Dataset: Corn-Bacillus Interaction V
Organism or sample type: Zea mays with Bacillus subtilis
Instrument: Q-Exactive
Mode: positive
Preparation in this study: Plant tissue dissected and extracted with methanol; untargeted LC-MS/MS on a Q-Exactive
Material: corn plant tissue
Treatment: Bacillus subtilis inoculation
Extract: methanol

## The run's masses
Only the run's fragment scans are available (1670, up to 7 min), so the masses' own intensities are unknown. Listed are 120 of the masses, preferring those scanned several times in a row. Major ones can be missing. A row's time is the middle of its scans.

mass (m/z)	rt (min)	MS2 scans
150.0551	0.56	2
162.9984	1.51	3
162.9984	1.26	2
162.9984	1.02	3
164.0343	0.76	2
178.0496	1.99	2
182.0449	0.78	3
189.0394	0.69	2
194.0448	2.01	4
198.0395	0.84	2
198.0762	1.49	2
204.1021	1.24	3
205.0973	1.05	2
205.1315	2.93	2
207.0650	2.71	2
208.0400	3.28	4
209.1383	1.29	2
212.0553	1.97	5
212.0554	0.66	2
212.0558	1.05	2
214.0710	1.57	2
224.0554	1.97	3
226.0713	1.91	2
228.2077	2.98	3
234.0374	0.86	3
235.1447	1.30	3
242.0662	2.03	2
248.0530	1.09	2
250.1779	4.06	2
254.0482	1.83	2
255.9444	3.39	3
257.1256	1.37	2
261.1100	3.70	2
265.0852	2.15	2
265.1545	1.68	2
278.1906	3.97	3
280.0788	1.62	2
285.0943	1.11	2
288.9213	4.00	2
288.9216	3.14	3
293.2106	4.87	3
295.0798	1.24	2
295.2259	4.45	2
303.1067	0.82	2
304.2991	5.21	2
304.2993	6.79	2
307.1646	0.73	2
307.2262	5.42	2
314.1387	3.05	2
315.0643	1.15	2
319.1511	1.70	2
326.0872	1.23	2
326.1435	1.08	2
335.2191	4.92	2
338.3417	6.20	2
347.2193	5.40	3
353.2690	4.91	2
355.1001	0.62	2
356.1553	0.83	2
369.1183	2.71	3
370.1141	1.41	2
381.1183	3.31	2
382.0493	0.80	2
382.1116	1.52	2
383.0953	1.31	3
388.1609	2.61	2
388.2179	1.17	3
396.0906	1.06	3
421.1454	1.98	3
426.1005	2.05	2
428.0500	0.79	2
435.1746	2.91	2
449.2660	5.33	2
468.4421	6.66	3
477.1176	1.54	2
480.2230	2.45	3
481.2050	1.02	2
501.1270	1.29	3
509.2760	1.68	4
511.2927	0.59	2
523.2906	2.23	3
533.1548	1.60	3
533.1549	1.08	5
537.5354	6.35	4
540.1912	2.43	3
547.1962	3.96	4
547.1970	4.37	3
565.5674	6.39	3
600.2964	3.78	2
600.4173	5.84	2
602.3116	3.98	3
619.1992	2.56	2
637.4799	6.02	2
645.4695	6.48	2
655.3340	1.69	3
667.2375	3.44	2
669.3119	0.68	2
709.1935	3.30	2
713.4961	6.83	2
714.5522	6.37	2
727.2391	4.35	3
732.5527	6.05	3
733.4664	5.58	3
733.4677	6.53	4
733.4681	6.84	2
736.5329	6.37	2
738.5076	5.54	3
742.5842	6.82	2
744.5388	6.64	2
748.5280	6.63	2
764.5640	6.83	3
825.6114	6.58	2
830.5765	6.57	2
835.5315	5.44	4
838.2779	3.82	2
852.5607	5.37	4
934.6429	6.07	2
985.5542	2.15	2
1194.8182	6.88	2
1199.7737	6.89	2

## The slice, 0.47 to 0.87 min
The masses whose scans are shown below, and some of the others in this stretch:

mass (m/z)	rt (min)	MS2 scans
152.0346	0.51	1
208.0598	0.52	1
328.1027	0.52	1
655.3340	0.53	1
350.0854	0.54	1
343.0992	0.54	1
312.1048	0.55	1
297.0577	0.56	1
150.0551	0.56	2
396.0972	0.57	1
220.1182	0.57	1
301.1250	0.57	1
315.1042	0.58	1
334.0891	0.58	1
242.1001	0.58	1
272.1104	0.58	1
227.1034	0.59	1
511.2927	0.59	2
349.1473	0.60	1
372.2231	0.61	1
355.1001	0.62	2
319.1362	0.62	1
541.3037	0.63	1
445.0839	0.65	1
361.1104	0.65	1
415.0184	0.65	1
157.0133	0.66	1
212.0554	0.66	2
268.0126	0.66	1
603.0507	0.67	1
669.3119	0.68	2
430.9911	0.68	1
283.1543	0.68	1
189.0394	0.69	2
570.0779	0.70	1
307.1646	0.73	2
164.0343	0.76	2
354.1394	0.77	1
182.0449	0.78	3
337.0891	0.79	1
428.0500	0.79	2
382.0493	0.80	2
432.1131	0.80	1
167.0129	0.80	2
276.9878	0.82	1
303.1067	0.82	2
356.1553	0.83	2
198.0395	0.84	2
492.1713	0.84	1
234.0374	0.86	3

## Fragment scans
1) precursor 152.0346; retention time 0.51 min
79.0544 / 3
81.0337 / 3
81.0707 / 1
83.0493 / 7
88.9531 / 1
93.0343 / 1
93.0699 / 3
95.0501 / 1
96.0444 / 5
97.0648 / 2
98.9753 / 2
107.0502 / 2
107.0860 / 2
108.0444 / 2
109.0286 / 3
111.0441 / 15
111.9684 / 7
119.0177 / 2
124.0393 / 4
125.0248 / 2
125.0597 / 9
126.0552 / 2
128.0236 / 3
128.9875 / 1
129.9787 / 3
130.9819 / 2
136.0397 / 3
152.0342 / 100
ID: Best ion formula, uncertain: C7H6NO3+. This spectrum alone may not be enough to confirm it.

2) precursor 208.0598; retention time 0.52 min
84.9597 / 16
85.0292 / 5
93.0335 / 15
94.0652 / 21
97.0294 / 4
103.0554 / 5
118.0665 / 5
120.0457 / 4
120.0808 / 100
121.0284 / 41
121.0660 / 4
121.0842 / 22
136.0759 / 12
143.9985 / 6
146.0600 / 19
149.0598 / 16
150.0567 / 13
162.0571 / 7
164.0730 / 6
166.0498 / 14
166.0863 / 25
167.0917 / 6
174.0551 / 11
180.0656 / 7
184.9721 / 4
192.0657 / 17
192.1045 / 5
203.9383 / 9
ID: Likely formula C10H9NO4 ([M+H]+, ion C10H10NO4+).
Annotated peaks: m/z 85.0292 C4H5O2+; m/z 93.0335 C6H5O+; m/z 94.0652 C6H8N+; m/z 97.0294 C5H5O2+; m/z 120.0808 C8H10N+; m/z 121.0284 C7H5O2+; m/z 136.0759 C8H10NO+; m/z 146.0600 C9H8NO+; m/z 149.0598 C9H9O2+; m/z 166.0498 C8H8NO3+; m/z 180.0656 C9H10NO3+

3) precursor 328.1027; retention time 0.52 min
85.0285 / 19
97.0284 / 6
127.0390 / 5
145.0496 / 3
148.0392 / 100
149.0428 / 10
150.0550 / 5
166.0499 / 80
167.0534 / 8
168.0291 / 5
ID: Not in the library, but it fragments like 3-[4-[(2S,3R,4S,5S,6R)-3,4,5-trihydroxy-6-(hydroxymethyl)oxan-2-yl]oxyphenyl]prop-2-enoic acid (O=C(O)C=Cc1ccc(OC2OC(CO)C(O)C(O)C2O)cc1) offset by +0.9952 = +N -CH. Formula C14H17NO8, [M+H]+. The formula is firmer than the structure.
Annotated peaks: m/z 85.0285 C4H5O2+; m/z 97.0284 C5H5O2+; m/z 127.0390 C6H7O3+; m/z 145.0496 C6H9O4+; m/z 148.0392 C8H6NO2+; m/z 166.0499 C8H8NO3+

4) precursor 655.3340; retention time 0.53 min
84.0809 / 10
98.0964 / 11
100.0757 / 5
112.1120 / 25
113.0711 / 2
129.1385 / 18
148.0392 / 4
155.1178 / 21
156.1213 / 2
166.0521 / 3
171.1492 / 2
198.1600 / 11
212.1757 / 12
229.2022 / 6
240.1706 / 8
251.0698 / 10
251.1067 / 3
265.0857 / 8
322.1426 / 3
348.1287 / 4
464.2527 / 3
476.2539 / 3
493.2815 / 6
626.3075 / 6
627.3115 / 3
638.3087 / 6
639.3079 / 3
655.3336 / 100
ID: Likely formula C34H46N4O9 ([M+H]+, ion C34H47N4O9+).
Annotated peaks: m/z 84.0809 C5H10N+; m/z 98.0964 C6H12N+; m/z 100.0757 C5H10NO+; m/z 112.1120 C7H14N+; m/z 113.0711 C5H9N2O+; m/z 129.1385 C7H17N2+; m/z 148.0392 C8H6NO2+; m/z 155.1178 C8H15N2O+; m/z 166.0521 C11H6N2+•; m/z 171.1492 C9H19N2O+; m/z 198.1600 C10H20N3O+; m/z 212.1757 C11H22N3O+; m/z 229.2022 C11H25N4O+; m/z 240.1706 C12H22N3O2+; m/z 251.0698 C16H11O3+; m/z 251.1067 C17H15O2+; m/z 265.0857 C17H13O3+; m/z 348.1287 C14H22NO9+; m/z 464.2527 C27H34N3O4+; m/z 476.2539 C28H34N3O4+; m/z 493.2815 C28H37N4O4+; m/z 626.3075 C33H44N3O9+; m/z 638.3087 C34H44N3O9+; m/z 655.3336 C34H47N4O9+ precursor

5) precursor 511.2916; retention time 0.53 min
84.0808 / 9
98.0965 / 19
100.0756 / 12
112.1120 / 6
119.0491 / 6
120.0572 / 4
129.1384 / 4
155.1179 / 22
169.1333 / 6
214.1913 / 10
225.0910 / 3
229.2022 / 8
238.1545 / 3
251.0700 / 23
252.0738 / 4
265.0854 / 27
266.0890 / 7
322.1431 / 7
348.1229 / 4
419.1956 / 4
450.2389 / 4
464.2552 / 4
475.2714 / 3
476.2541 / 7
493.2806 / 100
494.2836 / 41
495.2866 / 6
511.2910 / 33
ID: Likely formula C28H38N4O5 ([M+H]+, ion C28H39N4O5+).
Annotated peaks: m/z 84.0808 C5H10N+; m/z 98.0965 C6H12N+; m/z 100.0756 C5H10NO+; m/z 112.1120 C7H14N+; m/z 119.0491 C8H7O+; m/z 129.1384 C7H17N2+; m/z 155.1179 C8H15N2O+; m/z 169.1333 C9H17N2O+; m/z 214.1913 C11H24N3O+; m/z 229.2022 C11H25N4O+; m/z 251.0700 C16H11O3+; m/z 265.0854 C17H13O3+; m/z 322.1431 C20H20NO3+; m/z 464.2552 C27H34N3O4+; m/z 476.2541 C28H34N3O4+; m/z 493.2806 C28H37N4O4+; m/z 511.2910 C28H39N4O5+ precursor

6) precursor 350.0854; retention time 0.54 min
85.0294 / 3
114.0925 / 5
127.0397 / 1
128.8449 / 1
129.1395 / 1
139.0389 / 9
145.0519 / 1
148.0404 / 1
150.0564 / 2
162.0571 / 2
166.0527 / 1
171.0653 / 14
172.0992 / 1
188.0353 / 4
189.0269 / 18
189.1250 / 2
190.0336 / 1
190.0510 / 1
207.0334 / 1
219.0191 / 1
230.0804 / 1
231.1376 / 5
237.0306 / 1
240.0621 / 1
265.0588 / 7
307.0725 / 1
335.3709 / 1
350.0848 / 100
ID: Appears at about the same time as scan 3, and together they fit one molecule, C14H17NO8, as [M+H]+ there and [M+Na]+ here. That would make the ion C14H17NNaO8+.
Annotated peaks: m/z 127.0397 C6H7O3+; m/z 139.0389 C7H7O3+; m/z 171.0653 C8H11O4+; m/z 189.0269 C6H7NO6+•; m/z 190.0336 C6H8NO6+; m/z 230.0804 C13H12NO3+; m/z 240.0621 C12H11NNaO3+; m/z 265.0588 C12H11NO6+•; m/z 350.0848 C14H17NNaO8+ precursor

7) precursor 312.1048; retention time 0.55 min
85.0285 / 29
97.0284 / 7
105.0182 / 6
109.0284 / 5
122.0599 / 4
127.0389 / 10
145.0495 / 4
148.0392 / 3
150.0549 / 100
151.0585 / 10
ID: Small ions: 127.0389 C6H7O3+, 105.0182 C3H5O4+, 97.0284 C5H5O2+, 85.0285 C4H5O2+. Candidate ion formulas, none certain: C12H19NNaO7+, score 0.10. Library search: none.

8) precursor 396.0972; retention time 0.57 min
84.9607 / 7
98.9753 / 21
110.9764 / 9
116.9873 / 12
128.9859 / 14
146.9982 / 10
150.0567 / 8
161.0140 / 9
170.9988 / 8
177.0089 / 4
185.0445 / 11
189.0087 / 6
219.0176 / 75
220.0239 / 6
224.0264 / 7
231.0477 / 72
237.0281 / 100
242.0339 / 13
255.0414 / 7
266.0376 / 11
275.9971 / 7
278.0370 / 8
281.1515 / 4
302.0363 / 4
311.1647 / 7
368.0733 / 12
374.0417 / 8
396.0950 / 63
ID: No confident formula. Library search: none.

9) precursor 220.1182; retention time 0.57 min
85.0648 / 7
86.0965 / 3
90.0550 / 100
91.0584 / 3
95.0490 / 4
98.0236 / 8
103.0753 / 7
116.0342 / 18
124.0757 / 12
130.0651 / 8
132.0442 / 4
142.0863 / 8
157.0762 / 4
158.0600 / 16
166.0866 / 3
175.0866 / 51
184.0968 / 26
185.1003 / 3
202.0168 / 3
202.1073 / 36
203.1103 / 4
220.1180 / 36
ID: [M+H]+ of C9H17NO5: pantothenic acid, CC(C)(CO)C(O)C(=O)NCCC(=O)O.
Annotated peaks: m/z 85.0648 C5H9O+; m/z 90.0550 C3H8NO2+; m/z 95.0490 C6H7O+; m/z 98.0236 C4H4NO2+; m/z 103.0753 C5H11O2+ (*C(O)C(C)(C)CO); m/z 116.0342 C4H6NO3+ (*C(=O)NCCC(=O)O); m/z 124.0757 C7H10NO+; m/z 130.0651 C9H8N+; m/z 142.0863 C7H12NO2+; m/z 184.0968 C9H14NO3+; m/z 202.1073 C9H16NO4+; m/z 220.1180 C9H18NO5+ precursor
Structure candidates for C9H17NO5 [M+H]+, most likely first: pantothenic acid, CC(C)(CO)C(O)C(=O)NCCC(=O)O 94%; something else 6%

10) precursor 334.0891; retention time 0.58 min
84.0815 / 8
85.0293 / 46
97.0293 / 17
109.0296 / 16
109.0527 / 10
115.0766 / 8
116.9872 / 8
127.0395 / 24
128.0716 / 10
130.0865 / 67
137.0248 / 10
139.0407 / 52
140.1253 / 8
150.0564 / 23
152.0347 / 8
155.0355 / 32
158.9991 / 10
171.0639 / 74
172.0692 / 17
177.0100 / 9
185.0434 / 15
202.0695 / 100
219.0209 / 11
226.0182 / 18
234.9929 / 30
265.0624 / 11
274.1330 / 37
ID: Small ions: 130.0865 C6H12NO2+, 127.0395 C6H7O3+. No confident formula. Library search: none.

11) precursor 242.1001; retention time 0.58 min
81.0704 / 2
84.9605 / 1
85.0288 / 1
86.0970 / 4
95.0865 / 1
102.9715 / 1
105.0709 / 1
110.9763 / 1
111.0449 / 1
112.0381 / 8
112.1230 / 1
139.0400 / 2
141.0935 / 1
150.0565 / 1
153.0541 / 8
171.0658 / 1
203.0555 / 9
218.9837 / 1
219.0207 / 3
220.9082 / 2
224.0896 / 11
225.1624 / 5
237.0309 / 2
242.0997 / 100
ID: Comes out with scan 9, and the two masses fit one molecule, C9H17NO5, as [M+H]+ there and [M+Na]+ here. Likely pantothenic acid, CC(C)(CO)C(O)C(=O)NCCC(=O)O or a close isomer (C9H17NO5, [M+Na]+).

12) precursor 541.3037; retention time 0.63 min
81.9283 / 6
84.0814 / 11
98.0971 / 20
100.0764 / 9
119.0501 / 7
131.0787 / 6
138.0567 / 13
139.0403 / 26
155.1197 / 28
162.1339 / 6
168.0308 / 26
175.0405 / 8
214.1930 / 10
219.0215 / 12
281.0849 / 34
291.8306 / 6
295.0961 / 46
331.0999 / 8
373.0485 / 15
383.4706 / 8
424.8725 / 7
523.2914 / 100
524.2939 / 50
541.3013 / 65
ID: Small ions: 98.0971 C6H12N+, 84.0814 C5H10N+. No confident formula. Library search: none.

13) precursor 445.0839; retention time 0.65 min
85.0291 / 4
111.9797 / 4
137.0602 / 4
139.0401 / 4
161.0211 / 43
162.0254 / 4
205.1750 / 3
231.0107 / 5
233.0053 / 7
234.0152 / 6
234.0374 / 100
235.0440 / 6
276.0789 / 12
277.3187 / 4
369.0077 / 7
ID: Best ion formula, uncertain: C18H18N2NaO10+.
Annotated peaks: m/z 85.0291 C4H5O2+; m/z 161.0211 C7H6NaO3+; m/z 231.0107 C6H8NaO8+; m/z 233.0053 C9H6NaO6+; m/z 234.0374 C9H9NNaO5+; m/z 235.0440 C8H11O8+

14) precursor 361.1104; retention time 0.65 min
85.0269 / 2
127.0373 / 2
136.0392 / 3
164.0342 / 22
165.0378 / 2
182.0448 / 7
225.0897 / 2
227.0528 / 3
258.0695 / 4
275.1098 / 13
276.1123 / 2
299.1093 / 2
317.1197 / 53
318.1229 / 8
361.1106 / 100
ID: Likely formula C13H22O10 ([M+Na]+, ion C13H22NaO10+).
Annotated peaks: m/z 85.0269 C2H6NaO2+; m/z 227.0528 C8H12NaO6+; m/z 275.1098 C10H20NaO7+; m/z 317.1197 C12H22NaO8+; m/z 361.1106 C13H22NaO10+ precursor
Structure candidates for C13H22O10 [M+Na]+, most likely first: CC(O)C(C)OC1OC(COC(=O)CC(=O)O)C(O)C(O)C1O (in silico) 14%; something else 86%

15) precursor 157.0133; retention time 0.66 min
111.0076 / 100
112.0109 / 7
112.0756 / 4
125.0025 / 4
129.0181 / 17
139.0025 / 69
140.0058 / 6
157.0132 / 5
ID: Tentatively Aconitic acid, O=C(O)C=C(CC(=O)O)C(=O)O or a related isomer (C6H6O6, [M+H-H2O]+).
Annotated peaks: m/z 111.0076 C5H3O3+; m/z 129.0181 C5H5O4+; m/z 157.0132 C6H5O5+ precursor

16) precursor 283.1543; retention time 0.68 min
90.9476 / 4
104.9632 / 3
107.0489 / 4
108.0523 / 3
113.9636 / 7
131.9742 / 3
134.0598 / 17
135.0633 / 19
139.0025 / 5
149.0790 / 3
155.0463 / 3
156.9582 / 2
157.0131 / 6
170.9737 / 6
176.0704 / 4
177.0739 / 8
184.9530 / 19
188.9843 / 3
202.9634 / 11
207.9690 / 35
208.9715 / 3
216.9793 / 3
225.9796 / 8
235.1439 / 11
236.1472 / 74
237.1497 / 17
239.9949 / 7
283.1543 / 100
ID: Best ion formula, uncertain: C15H23O5+. A better scan would help confirm this.

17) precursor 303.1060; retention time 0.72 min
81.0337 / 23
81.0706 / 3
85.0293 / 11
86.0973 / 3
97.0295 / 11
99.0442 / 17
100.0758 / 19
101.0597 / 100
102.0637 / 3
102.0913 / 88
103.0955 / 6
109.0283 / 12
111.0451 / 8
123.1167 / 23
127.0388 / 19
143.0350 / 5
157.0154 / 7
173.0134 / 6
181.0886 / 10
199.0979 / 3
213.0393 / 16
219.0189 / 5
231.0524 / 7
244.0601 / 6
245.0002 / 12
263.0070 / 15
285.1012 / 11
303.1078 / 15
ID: Best ion formula, uncertain: C13H19O8+. This ion alone may not settle the call.
Annotated peaks: m/z 81.0337 C5H5O+; m/z 85.0293 C4H5O2+; m/z 99.0442 C5H7O2+; m/z 101.0597 C5H9O2+; m/z 109.0283 C6H5O2+; m/z 123.1167 C9H15+; m/z 127.0388 C6H7O3+; m/z 213.0393 C9H9O6+; m/z 303.1078 C13H19O8+ precursor

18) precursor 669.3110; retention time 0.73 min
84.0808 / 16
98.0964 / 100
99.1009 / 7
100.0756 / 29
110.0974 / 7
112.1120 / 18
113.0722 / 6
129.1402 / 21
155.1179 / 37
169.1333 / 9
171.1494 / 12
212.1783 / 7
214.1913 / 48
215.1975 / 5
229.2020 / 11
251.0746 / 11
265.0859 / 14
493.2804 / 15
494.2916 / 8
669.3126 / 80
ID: Likely formula C34H44N4O10 ([M+H]+, ion C34H45N4O10+).
Annotated peaks: m/z 84.0808 C5H10N+; m/z 98.0964 C6H12N+; m/z 100.0756 C5H10NO+; m/z 110.0974 C7H12N+; m/z 112.1120 C7H14N+; m/z 155.1179 C8H15N2O+; m/z 169.1333 C9H17N2O+; m/z 171.1494 C9H19N2O+; m/z 214.1913 C11H24N3O+; m/z 229.2020 C11H25N4O+; m/z 265.0859 C17H13O3+; m/z 493.2804 C28H37N4O4+; m/z 494.2916 C30H40NO5+; m/z 669.3126 C34H45N4O10+ precursor

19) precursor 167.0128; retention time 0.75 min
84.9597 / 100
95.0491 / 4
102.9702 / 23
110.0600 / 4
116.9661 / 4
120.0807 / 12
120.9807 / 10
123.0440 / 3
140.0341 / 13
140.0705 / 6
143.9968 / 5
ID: Reads as calcium adduct ion (CaC5H7N2O2+).

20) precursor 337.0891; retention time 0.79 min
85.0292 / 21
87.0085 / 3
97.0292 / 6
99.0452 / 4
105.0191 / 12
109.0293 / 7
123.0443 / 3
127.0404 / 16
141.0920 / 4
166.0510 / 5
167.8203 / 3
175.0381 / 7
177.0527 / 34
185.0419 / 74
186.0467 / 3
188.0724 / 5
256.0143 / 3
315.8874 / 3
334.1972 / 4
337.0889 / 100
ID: Best ion formula, uncertain: C14H18NaO8+. A better scan would help confirm this.
Annotated peaks: m/z 85.0292 C4H5O2+; m/z 87.0085 C3H3O3+; m/z 97.0292 C5H5O2+; m/z 105.0191 C3H5O4+; m/z 109.0293 C6H5O2+; m/z 123.0443 C7H7O2+; m/z 141.0920 C8H13O2+; m/z 175.0381 C10H7O3+; m/z 177.0527 C8H10NaO3+; m/z 185.0419 C6H10NaO5+; m/z 337.0889 C14H18NaO8+ precursor
Structure candidates for C14H18O8 [M+Na]+, most likely first: 2-Hydroxyphenylacetic acid O-b-glucoside, O=C(O)Cc1ccccc1OC1OC(CO)C(O)C(O)C1O 10%; O=C(O)Cc1ccc(OC2OC(CO)C(O)C(O)C2O)cc1 3%; O=C1CC2C=C(OC(O)C3(O)C(O)C(O)C3CO)C=CC2O1 3%; something else 84%

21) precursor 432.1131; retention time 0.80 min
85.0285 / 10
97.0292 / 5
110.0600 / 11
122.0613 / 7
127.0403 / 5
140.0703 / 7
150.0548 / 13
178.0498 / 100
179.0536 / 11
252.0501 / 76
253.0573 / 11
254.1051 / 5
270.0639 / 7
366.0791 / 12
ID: Likely formula C17H21NO12 ([M+H]+, ion C17H22NO12+). Class: Organooxygen compounds.
Annotated peaks: m/z 85.0285 C4H5O2+; m/z 97.0292 C5H5O2+; m/z 110.0600 C6H8NO+; m/z 140.0703 C7H10NO2+; m/z 150.0548 C8H8NO2+; m/z 178.0498 C9H8NO3+; m/z 252.0501 C11H10NO6+; m/z 253.0573 C11H11NO6+•; m/z 366.0791 C13H18O12+•

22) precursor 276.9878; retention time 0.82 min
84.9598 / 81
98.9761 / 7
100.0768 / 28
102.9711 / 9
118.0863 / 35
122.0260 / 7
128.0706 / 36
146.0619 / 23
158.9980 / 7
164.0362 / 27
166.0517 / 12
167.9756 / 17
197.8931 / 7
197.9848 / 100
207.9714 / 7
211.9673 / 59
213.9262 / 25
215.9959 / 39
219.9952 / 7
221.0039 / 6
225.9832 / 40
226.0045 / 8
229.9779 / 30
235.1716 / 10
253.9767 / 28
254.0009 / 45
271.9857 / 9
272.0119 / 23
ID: No confident formula. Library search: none.

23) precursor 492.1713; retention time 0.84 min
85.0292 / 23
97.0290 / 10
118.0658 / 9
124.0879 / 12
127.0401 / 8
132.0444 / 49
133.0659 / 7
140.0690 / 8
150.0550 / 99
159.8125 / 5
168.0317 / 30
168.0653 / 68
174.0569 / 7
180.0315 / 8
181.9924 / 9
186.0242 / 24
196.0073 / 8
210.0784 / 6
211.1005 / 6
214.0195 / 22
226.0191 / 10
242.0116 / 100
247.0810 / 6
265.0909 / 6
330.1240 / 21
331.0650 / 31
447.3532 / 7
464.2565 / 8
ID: Likely formula C20H29NO13 ([M+H]+, ion C20H30NO13+).
Annotated peaks: m/z 85.0292 C4H5O2+; m/z 97.0290 C5H5O2+; m/z 118.0658 C8H8N+; m/z 132.0444 C8H6NO+; m/z 150.0550 C8H8NO2+; m/z 168.0653 C8H10NO3+; m/z 181.9924 C3H4NO8+; m/z 186.0242 C3H8NO8+; m/z 214.0195 C4H8NO9+; m/z 226.0191 C5H8NO9+; m/z 247.0810 C10H15O7+; m/z 265.0909 C10H17O8+; m/z 331.0650 C13H15O10+

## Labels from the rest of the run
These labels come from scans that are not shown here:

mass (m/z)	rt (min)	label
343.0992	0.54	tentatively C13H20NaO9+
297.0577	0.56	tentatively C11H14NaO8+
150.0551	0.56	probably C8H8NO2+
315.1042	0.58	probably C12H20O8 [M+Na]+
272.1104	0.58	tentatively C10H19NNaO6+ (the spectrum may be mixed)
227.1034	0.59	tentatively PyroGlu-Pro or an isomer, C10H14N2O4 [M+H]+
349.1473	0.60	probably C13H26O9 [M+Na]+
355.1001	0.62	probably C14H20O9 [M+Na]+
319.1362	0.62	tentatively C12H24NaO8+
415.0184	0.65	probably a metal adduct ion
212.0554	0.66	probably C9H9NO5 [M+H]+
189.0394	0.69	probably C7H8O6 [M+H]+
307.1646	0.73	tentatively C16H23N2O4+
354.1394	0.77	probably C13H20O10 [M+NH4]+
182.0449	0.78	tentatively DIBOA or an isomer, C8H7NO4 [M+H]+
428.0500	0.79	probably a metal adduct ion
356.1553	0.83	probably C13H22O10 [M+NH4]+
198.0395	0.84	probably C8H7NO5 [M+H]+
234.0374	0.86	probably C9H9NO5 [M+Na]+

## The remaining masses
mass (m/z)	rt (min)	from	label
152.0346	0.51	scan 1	tentatively C7H6NO3+
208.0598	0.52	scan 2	probably C10H9NO4 [M+H]+
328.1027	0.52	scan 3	probably C14H17NO8 [M+H]+
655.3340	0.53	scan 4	probably C34H46N4O9 [M+H]+
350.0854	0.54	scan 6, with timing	probably [M+Na]+ of the molecule that gives 328.1027 (C14H17NO8)
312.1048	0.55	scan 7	unassigned
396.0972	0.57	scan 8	unassigned
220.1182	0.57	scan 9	pantothenic acid, C9H17NO5 [M+H]+
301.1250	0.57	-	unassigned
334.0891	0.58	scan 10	unassigned
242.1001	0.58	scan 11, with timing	probably [M+Na]+ of the molecule that gives 220.1182 (pantothenic acid)
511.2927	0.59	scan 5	probably C28H38N4O5 [M+H]+
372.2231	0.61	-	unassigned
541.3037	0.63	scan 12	unassigned
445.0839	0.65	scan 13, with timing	probably [2M+Na]+ of the molecule that gives 212.0554 (C9H9NO5)
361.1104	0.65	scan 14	probably C13H22O10 [M+Na]+
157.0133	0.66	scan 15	tentatively Aconitic acid or an isomer, C6H6O6 [M+H-H2O]+
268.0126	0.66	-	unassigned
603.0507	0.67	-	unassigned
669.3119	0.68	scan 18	probably C34H44N4O10 [M+H]+
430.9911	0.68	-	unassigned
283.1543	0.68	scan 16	tentatively C15H23O5+
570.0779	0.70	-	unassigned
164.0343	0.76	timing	probably [M+H-H2O]+ of the molecule that gives 182.0449 (tentatively DIBOA or an isomer)
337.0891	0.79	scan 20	tentatively C14H18NaO8+
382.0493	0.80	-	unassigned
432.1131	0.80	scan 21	probably C17H21NO12 [M+H]+
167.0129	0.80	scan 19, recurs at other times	probably a calcium adduct ion (perhaps background, or a peak's tail)
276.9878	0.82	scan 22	unassigned
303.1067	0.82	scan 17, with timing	probably [M+H-2H2O]+ of the molecule that gives 356.1553 (C13H22O10)
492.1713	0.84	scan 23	probably C20H29NO13 [M+H]+

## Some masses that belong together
- At 0.52 min, 2 masses probably come from one molecule, C14H17NO8: 328.1027 [M+H]+ and 350.0854 [M+Na]+.
- At 0.57 min, 2 masses probably come from one molecule, pantothenic acid (C9H17NO5): 220.1182 [M+H]+ and 242.1001 [M+Na]+.
- At 0.66 min, 2 masses probably come from one molecule, C9H9NO5: 212.0554 [M+H]+ and 445.0839 [2M+Na]+.
- At 0.78 min, 2 masses probably come from one molecule, tentatively DIBOA or an isomer (C8H7NO4): 182.0449 [M+H]+ and 164.0343 [M+H-H2O]+.
- At 0.83 min, 2 masses probably come from one molecule, C13H22O10: 356.1553 [M+NH4]+ and 303.1067 [M+H-2H2O]+.